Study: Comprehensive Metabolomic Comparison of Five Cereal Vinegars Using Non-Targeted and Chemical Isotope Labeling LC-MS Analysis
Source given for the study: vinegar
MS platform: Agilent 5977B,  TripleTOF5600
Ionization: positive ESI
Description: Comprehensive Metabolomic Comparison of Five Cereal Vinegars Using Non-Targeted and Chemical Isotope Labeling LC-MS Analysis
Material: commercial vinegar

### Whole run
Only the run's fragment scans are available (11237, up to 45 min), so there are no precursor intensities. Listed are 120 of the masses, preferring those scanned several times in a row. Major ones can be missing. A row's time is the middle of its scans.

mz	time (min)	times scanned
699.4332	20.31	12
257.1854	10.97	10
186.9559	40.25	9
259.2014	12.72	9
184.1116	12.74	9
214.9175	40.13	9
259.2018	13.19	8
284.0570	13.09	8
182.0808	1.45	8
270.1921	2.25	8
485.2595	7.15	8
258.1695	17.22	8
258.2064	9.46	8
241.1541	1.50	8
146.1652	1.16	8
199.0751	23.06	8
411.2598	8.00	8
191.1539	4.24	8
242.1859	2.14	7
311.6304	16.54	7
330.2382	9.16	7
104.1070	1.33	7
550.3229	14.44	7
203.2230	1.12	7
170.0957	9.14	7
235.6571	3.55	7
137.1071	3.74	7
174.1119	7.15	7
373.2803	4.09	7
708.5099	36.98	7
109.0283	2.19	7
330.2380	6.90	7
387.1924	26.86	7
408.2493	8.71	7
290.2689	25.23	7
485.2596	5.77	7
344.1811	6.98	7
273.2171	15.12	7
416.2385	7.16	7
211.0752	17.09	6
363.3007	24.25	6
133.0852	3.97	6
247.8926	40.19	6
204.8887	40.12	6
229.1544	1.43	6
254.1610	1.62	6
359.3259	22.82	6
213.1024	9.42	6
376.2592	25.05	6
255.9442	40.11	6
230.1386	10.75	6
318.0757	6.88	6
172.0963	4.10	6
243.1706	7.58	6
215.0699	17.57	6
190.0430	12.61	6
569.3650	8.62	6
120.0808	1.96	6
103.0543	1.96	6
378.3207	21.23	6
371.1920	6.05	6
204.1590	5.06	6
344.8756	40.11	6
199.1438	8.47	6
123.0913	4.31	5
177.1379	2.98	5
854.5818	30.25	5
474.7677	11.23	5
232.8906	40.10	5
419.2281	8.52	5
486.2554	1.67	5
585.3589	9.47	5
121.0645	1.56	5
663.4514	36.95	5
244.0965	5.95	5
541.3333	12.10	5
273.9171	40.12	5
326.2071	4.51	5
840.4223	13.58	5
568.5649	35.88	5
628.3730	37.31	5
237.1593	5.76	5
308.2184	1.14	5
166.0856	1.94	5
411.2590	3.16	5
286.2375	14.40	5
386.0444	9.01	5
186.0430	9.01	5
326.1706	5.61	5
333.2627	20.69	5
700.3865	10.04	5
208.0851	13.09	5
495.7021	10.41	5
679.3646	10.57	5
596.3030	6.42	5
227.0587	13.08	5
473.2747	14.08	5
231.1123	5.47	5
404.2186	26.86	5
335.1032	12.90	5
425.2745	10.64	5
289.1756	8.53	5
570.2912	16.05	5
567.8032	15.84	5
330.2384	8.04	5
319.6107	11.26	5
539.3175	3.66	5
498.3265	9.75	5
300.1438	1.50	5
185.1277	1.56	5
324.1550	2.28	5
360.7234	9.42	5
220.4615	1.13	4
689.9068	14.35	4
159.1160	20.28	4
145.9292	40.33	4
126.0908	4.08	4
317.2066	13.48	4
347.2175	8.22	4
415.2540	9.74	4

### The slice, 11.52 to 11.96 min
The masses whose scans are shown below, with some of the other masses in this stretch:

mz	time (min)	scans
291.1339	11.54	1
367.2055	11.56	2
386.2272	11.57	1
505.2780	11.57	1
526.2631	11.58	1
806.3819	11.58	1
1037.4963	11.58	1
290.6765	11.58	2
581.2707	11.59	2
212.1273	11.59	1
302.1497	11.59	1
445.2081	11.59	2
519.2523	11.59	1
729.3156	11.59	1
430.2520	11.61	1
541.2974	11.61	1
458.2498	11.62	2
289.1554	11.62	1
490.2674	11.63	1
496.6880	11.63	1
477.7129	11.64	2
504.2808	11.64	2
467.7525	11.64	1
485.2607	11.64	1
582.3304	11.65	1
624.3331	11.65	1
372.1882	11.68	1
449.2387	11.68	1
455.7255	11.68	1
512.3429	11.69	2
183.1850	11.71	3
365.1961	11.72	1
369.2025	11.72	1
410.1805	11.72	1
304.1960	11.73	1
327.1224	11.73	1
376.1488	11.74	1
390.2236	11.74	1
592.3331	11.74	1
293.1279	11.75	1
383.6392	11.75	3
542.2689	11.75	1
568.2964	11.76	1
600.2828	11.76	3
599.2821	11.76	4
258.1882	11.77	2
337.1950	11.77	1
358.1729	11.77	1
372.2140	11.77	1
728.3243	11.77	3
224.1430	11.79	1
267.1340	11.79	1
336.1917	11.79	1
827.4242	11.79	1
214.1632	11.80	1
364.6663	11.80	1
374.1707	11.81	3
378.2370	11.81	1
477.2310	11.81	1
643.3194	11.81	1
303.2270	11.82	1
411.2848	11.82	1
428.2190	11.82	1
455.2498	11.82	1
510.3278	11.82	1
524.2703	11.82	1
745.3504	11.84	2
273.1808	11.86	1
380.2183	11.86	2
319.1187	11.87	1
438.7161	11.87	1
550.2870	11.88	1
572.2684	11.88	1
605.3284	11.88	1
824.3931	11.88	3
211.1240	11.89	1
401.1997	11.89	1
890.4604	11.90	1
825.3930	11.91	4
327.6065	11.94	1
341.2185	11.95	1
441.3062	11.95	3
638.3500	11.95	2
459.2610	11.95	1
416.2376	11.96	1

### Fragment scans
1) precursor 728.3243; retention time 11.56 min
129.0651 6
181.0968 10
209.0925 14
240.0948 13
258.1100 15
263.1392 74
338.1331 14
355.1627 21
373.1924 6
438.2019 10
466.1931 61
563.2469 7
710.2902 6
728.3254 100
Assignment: Best ion formula, uncertain: C35H50N7O6S2+. (p = 0.53).
Peak formulas, by exact mass: 728.3254 C35H50N7O6S2+ precursor | 263.1392 C14H19N2O3+ | 209.0925 C10H13N2O3+ | 181.0968 C9H13N2O2+

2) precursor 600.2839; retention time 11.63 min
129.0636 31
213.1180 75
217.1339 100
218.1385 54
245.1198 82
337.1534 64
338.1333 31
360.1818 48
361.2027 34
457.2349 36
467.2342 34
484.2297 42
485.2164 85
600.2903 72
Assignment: C29H39N6O8+; most likely C29H38N6O8 as [M+H]+. No structure assigned. (p = 0.86) Likely class: Polypeptides. What was isolated is the M+1 isotope of that ion.

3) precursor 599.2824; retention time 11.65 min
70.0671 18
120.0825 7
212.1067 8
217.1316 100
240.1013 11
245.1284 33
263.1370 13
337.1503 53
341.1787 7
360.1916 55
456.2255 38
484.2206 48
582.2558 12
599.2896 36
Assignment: C29H39N6O8+; most likely C29H38N6O8 as [M+H]+. No structure assigned. (p = 1.00). Likely class: Polypeptides.
Candidates for C29H38N6O8 [M+H]+, with the chance of each: NC(=O)CCC(NC(=O)C1CCC(=O)N1)C(=O)N1CCCC1C(=O)NC(Cc1ccccc1)C(=O)N1CCCC1C(=O)O (in silico): 0.18 | none of these: 0.82
Peak formulas, by exact mass: 599.2896 C29H39N6O8+ precursor | 582.2558 C29H36N5O8+ loss of NH3 | 484.2206 C24H30N5O6+ | 456.2255 C23H30N5O5+ | 360.1916 C19H26N3O4+ | 337.1503 C15H21N4O5+ | 245.1284 C14H17N2O2+ | 240.1013 C15H14NO2+ | 212.1067 C14H14NO+

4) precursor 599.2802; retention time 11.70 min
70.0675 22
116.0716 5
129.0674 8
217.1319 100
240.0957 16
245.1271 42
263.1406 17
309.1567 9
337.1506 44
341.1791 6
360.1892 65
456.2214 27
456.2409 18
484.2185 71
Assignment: C29H39N6O8+; most likely C29H38N6O8 as [M+H]+. No structure assigned. (p = 0.99). Likely class: Polypeptides.
Candidates for C29H38N6O8 [M+H]+, with the chance of each: NC(=O)CCC(NC(=O)C1CCC(=O)N1)C(=O)N1CCCC1C(=O)NC(Cc1ccccc1)C(=O)N1CCCC1C(=O)O (in silico): 0.18 | none of these: 0.82
Peak formulas, by exact mass: 484.2185 C24H30N5O6+ | 456.2214 C20H32N4O8+• | 360.1892 C14H26N5O6+ | 337.1506 C15H21N4O5+ | 263.1406 C14H19N2O3+ | 116.0716 C5H10NO2+

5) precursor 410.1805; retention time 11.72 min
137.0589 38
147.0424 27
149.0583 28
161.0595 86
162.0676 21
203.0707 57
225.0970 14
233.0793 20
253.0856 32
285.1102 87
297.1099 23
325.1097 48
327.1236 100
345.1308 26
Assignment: C20H28NO8+; most likely C20H24O8 as [M+NH4]+. No structure assigned. (p = 0.96).
Peak formulas, by exact mass: 327.1236 C19H19O5+ | 325.1097 C19H17O5+ | 225.0970 C8H17O7+ | 203.0707 C12H11O3+ | 162.0676 C10H10O2+• | 161.0595 C10H9O2+ | 137.0589 C8H9O2+

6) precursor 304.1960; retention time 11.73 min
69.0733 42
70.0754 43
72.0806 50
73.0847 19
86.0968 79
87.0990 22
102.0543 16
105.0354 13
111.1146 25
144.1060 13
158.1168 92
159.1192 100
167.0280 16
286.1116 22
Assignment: By mass alone: 102.0543 C4H8NO2+, 86.0968 C5H12N+, 72.0806 C4H10N+. Often a marker: 86.0968 (leucine or isoleucine immonium); isomers are possible. No formula scored well. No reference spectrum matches.

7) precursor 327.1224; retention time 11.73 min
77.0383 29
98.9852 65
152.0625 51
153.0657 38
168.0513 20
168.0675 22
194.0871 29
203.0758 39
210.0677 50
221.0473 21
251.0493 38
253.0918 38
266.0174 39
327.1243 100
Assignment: By mass alone: 77.0383 C6H5+. No formula scored well. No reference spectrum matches.

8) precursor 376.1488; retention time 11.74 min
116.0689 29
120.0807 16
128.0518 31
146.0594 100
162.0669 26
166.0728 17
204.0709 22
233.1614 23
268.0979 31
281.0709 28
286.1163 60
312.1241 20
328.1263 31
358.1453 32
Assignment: By mass alone: 120.0807 C8H10N+. Often a marker: 120.0807 (phenylalanine immonium); isomers are possible. No formula scored well. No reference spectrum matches.

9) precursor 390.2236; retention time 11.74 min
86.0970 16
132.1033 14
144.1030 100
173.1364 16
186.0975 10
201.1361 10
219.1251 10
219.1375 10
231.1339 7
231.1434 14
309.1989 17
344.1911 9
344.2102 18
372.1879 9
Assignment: By mass alone: 144.1030 C7H14NO2+, 86.0970 C5H12N+. Often a marker: 86.0970 (leucine or isoleucine immonium); isomers are possible. No formula scored well. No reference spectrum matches.

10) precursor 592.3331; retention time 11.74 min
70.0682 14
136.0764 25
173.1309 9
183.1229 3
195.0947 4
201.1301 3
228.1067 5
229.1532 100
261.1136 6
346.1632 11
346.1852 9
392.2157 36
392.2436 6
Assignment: Best ion formula, uncertain: C29H46N5O8+. (p = 0.57).
Candidates for C29H45N5O8 [M+H]+, with the chance of each: CC(C)CC(NC(=O)C1CCCN1C(=O)C(Cc1ccc(O)cc1)NC(=O)C(NC(=O)C(N)C(C)O)C(C)C)C(=O)O (in silico): 0.11 | none of these: 0.89
Peak formulas, by exact mass: 392.2436 C22H34NO5+ | 392.2157 C15H30N5O7+ | 136.0764 C8H10NO+

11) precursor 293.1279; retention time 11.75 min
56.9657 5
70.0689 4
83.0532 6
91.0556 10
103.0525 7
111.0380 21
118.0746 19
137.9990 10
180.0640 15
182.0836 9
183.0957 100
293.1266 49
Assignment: Best ion formula, uncertain: C18H17N2O2+. Much of the strong signal is not assigned to this ion.

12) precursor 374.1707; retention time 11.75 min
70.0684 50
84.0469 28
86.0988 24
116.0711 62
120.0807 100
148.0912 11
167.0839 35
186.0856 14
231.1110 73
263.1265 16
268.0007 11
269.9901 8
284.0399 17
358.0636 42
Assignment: C19H24N3O5+; most likely C19H23N3O5 as [M+H]+. No structure assigned. (p = 0.85). Likely class: Carboxylic acids and derivatives.
Candidates for C19H23N3O5 [M+H]+, with the chance of each: O=C1CCC(C(=O)NC(Cc2ccccc2)C(=O)N2CCCC2C(=O)O)N1: 0.38 | C=C(NC(C)=O)C(=O)NC(Cc1ccccc1)C(=O)N1CCCC1C(=O)O (in silico): 0.04 | none of these: 0.58
Peak formulas, by exact mass: 120.0807 C8H10N+ | 116.0711 C5H10NO2+

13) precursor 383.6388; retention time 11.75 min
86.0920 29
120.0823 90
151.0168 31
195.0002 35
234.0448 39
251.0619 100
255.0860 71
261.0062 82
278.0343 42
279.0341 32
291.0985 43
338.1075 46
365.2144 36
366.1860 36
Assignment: No formula scored well. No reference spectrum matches.

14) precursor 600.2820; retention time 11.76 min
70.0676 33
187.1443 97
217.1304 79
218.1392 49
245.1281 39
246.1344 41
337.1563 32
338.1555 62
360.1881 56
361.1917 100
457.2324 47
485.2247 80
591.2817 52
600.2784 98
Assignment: Best ion formula, uncertain: C29H39N6O8+. What was isolated is the M+1 isotope of that ion. (p = 0.51)

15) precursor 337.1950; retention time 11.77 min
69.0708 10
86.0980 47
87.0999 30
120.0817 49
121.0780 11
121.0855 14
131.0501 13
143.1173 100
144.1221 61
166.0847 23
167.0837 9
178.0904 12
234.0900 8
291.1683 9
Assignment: Composition C17H26N3O4+; not identified further. What was isolated is the M+1 isotope of that ion.

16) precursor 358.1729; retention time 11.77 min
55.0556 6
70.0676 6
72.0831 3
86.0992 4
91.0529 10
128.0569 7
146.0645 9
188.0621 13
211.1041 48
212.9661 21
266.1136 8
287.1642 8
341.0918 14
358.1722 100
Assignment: Composition C17H25N3NaO4+; not identified further. This ion alone may not settle the call.

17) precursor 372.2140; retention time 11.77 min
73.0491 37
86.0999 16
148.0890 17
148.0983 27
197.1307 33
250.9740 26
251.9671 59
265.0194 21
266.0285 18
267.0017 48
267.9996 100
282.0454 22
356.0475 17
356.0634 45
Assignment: No formula scored well. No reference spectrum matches.

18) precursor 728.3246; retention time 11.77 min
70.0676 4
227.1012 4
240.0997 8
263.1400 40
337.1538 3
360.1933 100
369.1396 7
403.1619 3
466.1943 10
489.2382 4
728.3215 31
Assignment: C34H46N7O11+; most likely C34H45N7O11 as [M+H]+. No structure assigned. (p = 0.80).
Peak formulas, by exact mass: 728.3215 C34H46N7O11+ precursor | 466.1943 C20H28N5O8+ | 263.1400 C14H19N2O3+

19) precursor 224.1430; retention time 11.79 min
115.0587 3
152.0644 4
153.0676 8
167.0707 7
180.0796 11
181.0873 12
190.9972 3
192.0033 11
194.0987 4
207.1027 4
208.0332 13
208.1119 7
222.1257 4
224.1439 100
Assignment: No formula scored well. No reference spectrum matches.

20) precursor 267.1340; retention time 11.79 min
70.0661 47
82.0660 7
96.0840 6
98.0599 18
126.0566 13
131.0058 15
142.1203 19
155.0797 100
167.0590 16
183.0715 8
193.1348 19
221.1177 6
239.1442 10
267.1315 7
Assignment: Losses from the precursor: C2H2O3 to 193.1348. By mass alone: 82.0660 C5H8N+, 70.0661 C4H8N+. Often a marker: 70.0661 (proline immonium); isomers are possible. No formula scored well. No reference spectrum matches.

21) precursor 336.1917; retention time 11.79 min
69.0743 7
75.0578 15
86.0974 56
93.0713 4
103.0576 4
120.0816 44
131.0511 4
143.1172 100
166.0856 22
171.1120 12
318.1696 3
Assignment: C17H26N3O4+; most likely C17H25N3O4 as [M+H]+. No structure assigned. (p = 0.99).
Candidates for C17H25N3O4 [M+H]+, with the chance of each: Gly-Ile-Phe, CCC(C)C(NC(=O)CN)C(=O)NC(Cc1ccccc1)C(=O)O: 0.22 | Gly-Leu-Phe, CC(C)CC(NC(=O)CN)C(=O)NC(Cc1ccccc1)C(=O)O: 0.19 | none of these: 0.59
Peak formulas, by exact mass: 171.1120 C8H15N2O2+ | 166.0856 C9H12NO2+ | 143.1172 C7H15N2O+ | 120.0816 C8H10N+ | 86.0974 C5H12N+

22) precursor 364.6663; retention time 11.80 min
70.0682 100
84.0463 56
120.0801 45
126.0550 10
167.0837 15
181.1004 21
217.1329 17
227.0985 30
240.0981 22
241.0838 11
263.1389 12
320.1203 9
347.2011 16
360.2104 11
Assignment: No formula scored well. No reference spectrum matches.

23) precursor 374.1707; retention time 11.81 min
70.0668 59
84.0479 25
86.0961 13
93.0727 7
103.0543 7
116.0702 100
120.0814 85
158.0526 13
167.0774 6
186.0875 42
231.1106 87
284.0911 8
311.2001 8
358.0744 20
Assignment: [M+H]+ of C19H23N3O5; a weak lead is O=C1CCC(C(=O)NC(Cc2ccccc2)C(=O)N2CCCC2C(=O)O)N1 or something close to it. (p = 0.58).
Peak formulas, by exact mass: 284.0911 C16H14NO4+ loss of C3H10N2O | 186.0875 C7H12N3O3+ | 120.0814 C8H10N+ | 116.0702 C5H10NO2+ | 103.0543 C8H7+ | 86.0961 C5H12N+

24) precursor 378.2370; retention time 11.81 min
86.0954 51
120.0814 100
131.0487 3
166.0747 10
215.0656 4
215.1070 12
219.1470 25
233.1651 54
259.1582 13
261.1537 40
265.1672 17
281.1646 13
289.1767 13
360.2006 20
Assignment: [M+H]+ of C20H31N3O4; a weak lead is Ile-Phe-Val, CCC(C)C(N)C(=O)NC(Cc1ccccc1)C(=O)NC(C(=O)O)C(C)C or something close to it. (p = 0.52).
Candidates for C20H31N3O4 [M+H]+, with the chance of each: Ile-Phe-Val, CCC(C)C(N)C(=O)NC(Cc1ccccc1)C(=O)NC(C(=O)O)C(C)C: 0.32 | none of these: 0.68
Peak formulas, by exact mass: 281.1646 C18H21N2O+ | 265.1672 C15H23NO3+• | 259.1582 C16H21NO2+• | 233.1651 C14H21N2O+ | 215.1070 C14H15O2+ | 166.0747 C8H10N2O2+• | 120.0814 C8H10N+

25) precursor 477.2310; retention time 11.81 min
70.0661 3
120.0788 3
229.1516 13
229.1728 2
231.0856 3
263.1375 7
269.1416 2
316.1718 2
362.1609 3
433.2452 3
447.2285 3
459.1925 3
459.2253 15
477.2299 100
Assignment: Losses from the precursor: CO2 to 433.2452. By mass alone: 70.0661 C4H8N+. Often a marker: 70.0661 (proline immonium); isomers are possible. No formula scored well. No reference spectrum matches.

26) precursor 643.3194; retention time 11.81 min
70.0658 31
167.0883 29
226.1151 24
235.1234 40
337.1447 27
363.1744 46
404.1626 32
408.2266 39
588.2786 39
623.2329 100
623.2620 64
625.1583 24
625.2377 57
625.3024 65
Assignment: By mass alone: 70.0658 C4H8N+. Often a marker: 70.0658 (proline immonium); isomers are possible. No formula scored well. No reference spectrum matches.

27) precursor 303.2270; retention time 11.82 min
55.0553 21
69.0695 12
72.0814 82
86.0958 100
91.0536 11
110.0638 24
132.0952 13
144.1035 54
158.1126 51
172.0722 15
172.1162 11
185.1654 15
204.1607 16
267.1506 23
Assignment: By mass alone: 86.0958 C5H12N+, 72.0814 C4H10N+, 69.0695 C5H9+, 55.0553 C4H7+. Often a marker: 86.0958 (leucine or isoleucine immonium); isomers are possible. No formula scored well. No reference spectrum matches.

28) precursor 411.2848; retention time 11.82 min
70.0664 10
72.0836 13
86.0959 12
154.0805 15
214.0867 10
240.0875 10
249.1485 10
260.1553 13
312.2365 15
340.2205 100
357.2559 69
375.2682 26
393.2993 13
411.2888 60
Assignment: Losses from the precursor: 3 H2O to 357.2559. By mass alone: 86.0959 C5H12N+. No formula scored well. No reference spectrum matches.

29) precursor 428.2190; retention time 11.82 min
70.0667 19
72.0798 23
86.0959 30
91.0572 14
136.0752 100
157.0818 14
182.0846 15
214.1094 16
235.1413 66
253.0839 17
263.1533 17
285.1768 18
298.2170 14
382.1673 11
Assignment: [M+H]+ of C23H29N3O5; a weak lead is Tyr-Val-Phe, CC(C)C(NC(=O)C(N)Cc1ccc(O)cc1)C(=O)NC(Cc1ccccc1)C(=O)O or something close to it. (p = 0.67). Likely class: Carboxylic acids and derivatives.
Peak formulas, by exact mass: 382.1673 C22H24NO5+ loss of CH6N2 | 298.2170 C20H28NO+ | 263.1533 C18H19N2+ | 253.0839 C11H13N2O5+ | 214.1094 C13H14N2O+• | 182.0846 C12H10N2+• | 136.0752 C8H10NO+ | 86.0959 C5H12N+ | 72.0798 C4H10N+

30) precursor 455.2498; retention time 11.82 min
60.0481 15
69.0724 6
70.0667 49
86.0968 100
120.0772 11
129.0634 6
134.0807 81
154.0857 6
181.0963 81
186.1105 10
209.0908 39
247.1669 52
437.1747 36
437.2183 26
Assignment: By mass alone: 134.0807 C5H12NO3+, 86.0968 C5H12N+. Often a marker: 86.0968 (leucine or isoleucine immonium); isomers are possible. No formula scored well. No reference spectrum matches.

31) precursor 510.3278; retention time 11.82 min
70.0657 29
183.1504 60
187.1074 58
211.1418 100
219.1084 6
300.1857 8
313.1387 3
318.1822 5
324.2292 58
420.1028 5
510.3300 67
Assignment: C25H44N5O6+; most likely C25H43N5O6 as [M+H]+. No structure assigned. (p = 0.98). Likely class: Polypeptides.
Peak formulas, by exact mass: 510.3300 C25H44N5O6+ precursor | 324.2292 C17H30N3O3+ | 318.1822 C17H24N3O3+ | 219.1084 C7H15N4O4+ | 211.1418 C6H19N4O4+ | 187.1074 C8H15N2O3+ | 183.1504 C10H19N2O+ | 70.0657 C4H8N+

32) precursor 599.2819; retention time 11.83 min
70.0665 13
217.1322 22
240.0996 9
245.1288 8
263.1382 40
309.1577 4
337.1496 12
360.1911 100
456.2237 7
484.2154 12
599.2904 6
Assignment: Best ion formula, uncertain: C29H39N6O8+. (p = 0.56).
Peak formulas, by exact mass: 599.2904 C29H39N6O8+ precursor | 456.2237 C23H30N5O5+ | 337.1496 C15H21N4O5+ | 245.1288 C14H17N2O2+

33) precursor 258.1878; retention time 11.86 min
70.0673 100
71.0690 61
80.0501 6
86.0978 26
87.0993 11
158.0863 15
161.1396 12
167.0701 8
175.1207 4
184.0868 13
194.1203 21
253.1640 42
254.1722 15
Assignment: By mass alone: 80.0501 C5H6N+. No formula scored well. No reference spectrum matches.

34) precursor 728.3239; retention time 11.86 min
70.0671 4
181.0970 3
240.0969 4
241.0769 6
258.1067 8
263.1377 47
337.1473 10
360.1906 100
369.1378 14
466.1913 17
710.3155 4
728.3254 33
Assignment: C34H46N7O11+; most likely C34H45N7O11 as [M+H]+. No structure assigned. (p = 0.81).
Peak formulas, by exact mass: 728.3254 C34H46N7O11+ precursor | 710.3155 C34H44N7O10+ loss of H2O

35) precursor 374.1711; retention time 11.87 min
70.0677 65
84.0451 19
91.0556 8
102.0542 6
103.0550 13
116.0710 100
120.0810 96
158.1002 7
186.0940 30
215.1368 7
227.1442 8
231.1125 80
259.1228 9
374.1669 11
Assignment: [M+H]+ of C19H23N3O5; a weak lead is O=C1CCC(C(=O)NC(Cc2ccccc2)C(=O)N2CCCC2C(=O)O)N1 or something close to it. (p = 0.59).
Peak formulas, by exact mass: 259.1228 C18H15N2+ | 231.1125 C13H15N2O2+ | 227.1442 C16H19O+ | 120.0810 C8H10N+ | 116.0710 C5H10NO2+ | 103.0550 C8H7+ | 102.0542 C4H8NO2+ | 84.0451 C4H6NO+

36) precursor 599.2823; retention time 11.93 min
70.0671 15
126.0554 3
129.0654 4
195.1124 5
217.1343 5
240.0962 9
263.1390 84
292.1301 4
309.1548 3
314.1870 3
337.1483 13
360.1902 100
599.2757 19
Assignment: Best ion formula, uncertain: C29H39N6O8+. (p = 0.56).
Peak formulas, by exact mass: 337.1483 C10H21N6O7+ | 292.1301 C14H18N3O4+ | 263.1390 C14H19N2O3+ | 217.1343 C13H17N2O+ | 195.1124 C10H15N2O2+ | 129.0654 C5H9N2O2+

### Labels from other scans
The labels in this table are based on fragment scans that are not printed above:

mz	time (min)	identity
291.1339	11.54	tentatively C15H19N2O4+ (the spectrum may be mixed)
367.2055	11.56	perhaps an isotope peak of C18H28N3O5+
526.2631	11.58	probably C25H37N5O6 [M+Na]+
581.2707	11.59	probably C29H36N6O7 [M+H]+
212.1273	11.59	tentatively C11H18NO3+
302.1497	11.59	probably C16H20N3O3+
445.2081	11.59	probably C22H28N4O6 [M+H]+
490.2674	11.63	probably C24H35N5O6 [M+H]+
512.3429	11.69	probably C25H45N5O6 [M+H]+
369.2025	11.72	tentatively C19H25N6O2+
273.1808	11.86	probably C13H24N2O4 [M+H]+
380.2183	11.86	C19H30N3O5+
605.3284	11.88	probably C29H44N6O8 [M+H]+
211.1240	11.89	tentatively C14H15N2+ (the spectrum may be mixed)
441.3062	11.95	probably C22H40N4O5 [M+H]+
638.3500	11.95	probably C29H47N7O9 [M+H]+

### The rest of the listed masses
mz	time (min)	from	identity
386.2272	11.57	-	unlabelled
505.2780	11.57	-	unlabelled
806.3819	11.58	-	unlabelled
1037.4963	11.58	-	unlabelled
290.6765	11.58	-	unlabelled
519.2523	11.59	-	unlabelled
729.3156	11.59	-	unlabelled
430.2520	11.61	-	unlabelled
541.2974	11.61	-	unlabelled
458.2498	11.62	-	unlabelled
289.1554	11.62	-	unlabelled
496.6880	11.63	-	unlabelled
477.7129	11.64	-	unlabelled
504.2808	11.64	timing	probably [M+H]+ of the molecule that gives 526.2631 (C25H37N5O6)
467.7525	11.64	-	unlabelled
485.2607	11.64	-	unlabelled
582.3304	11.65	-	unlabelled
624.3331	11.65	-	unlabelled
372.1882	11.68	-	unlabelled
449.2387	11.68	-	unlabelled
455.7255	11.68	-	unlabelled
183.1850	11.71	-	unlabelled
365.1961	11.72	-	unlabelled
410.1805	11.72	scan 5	probably C20H24O8 [M+NH4]+
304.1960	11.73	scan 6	unlabelled
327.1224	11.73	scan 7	unlabelled
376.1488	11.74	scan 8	unlabelled
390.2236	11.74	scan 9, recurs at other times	unlabelled (perhaps background, or a peak's tail)
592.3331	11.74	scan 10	tentatively C29H46N5O8+
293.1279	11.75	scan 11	tentatively C18H17N2O2+ (the spectrum may be mixed)
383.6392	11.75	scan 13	unlabelled
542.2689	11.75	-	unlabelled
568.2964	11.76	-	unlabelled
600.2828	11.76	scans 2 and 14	perhaps an isotope peak of C29H39N6O8+
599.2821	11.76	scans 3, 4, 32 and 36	probably C29H38N6O8 [M+H]+
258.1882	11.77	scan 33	unlabelled
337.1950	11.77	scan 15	perhaps an isotope peak of C17H26N3O4+
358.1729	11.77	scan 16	probably C17H25N3NaO4+
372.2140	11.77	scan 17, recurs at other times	unlabelled (perhaps background, or a peak's tail)
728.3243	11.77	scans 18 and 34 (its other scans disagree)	probably C34H45N7O11 [M+H]+
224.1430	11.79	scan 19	unlabelled
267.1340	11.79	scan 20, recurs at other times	unlabelled (perhaps background, or a peak's tail)
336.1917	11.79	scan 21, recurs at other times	probably C17H25N3O4 [M+H]+ (perhaps background, or a peak's tail)
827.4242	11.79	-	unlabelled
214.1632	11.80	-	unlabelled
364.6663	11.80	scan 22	unlabelled
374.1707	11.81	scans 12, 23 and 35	tentatively O=C1CCC(C(=O)NC(Cc2ccccc2)C(=O)N2CCCC2C(=O)O)N1 or an isomer, C19H23N3O5 [M+H]+
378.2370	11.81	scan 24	tentatively Ile-Phe-Val or an isomer, C20H31N3O4 [M+H]+
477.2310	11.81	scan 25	unlabelled
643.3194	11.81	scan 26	unlabelled
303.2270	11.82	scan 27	unlabelled
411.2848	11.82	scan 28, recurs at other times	unlabelled (perhaps background, or a peak's tail)
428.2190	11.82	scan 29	tentatively Tyr-Val-Phe or an isomer, C23H29N3O5 [M+H]+
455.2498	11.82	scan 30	unlabelled
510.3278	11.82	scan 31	probably C25H43N5O6 [M+H]+
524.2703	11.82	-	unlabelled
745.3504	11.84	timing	probably [M+NH4]+ of the molecule that gives 728.3243 (C34H45N7O11)
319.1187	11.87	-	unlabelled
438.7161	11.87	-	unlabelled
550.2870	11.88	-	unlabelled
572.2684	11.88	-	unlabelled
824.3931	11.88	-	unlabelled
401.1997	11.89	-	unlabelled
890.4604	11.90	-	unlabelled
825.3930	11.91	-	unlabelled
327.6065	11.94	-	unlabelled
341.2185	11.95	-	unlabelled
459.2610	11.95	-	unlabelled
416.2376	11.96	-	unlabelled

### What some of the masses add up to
- At 11.58 min, 2 masses probably come from one molecule, C25H37N5O6: 526.2631 [M+Na]+ and 504.2808 [M+H]+.
- At 11.77 min, 2 masses probably come from one molecule, C34H45N7O11: 728.3243 [M+H]+ and 745.3504 [M+NH4]+.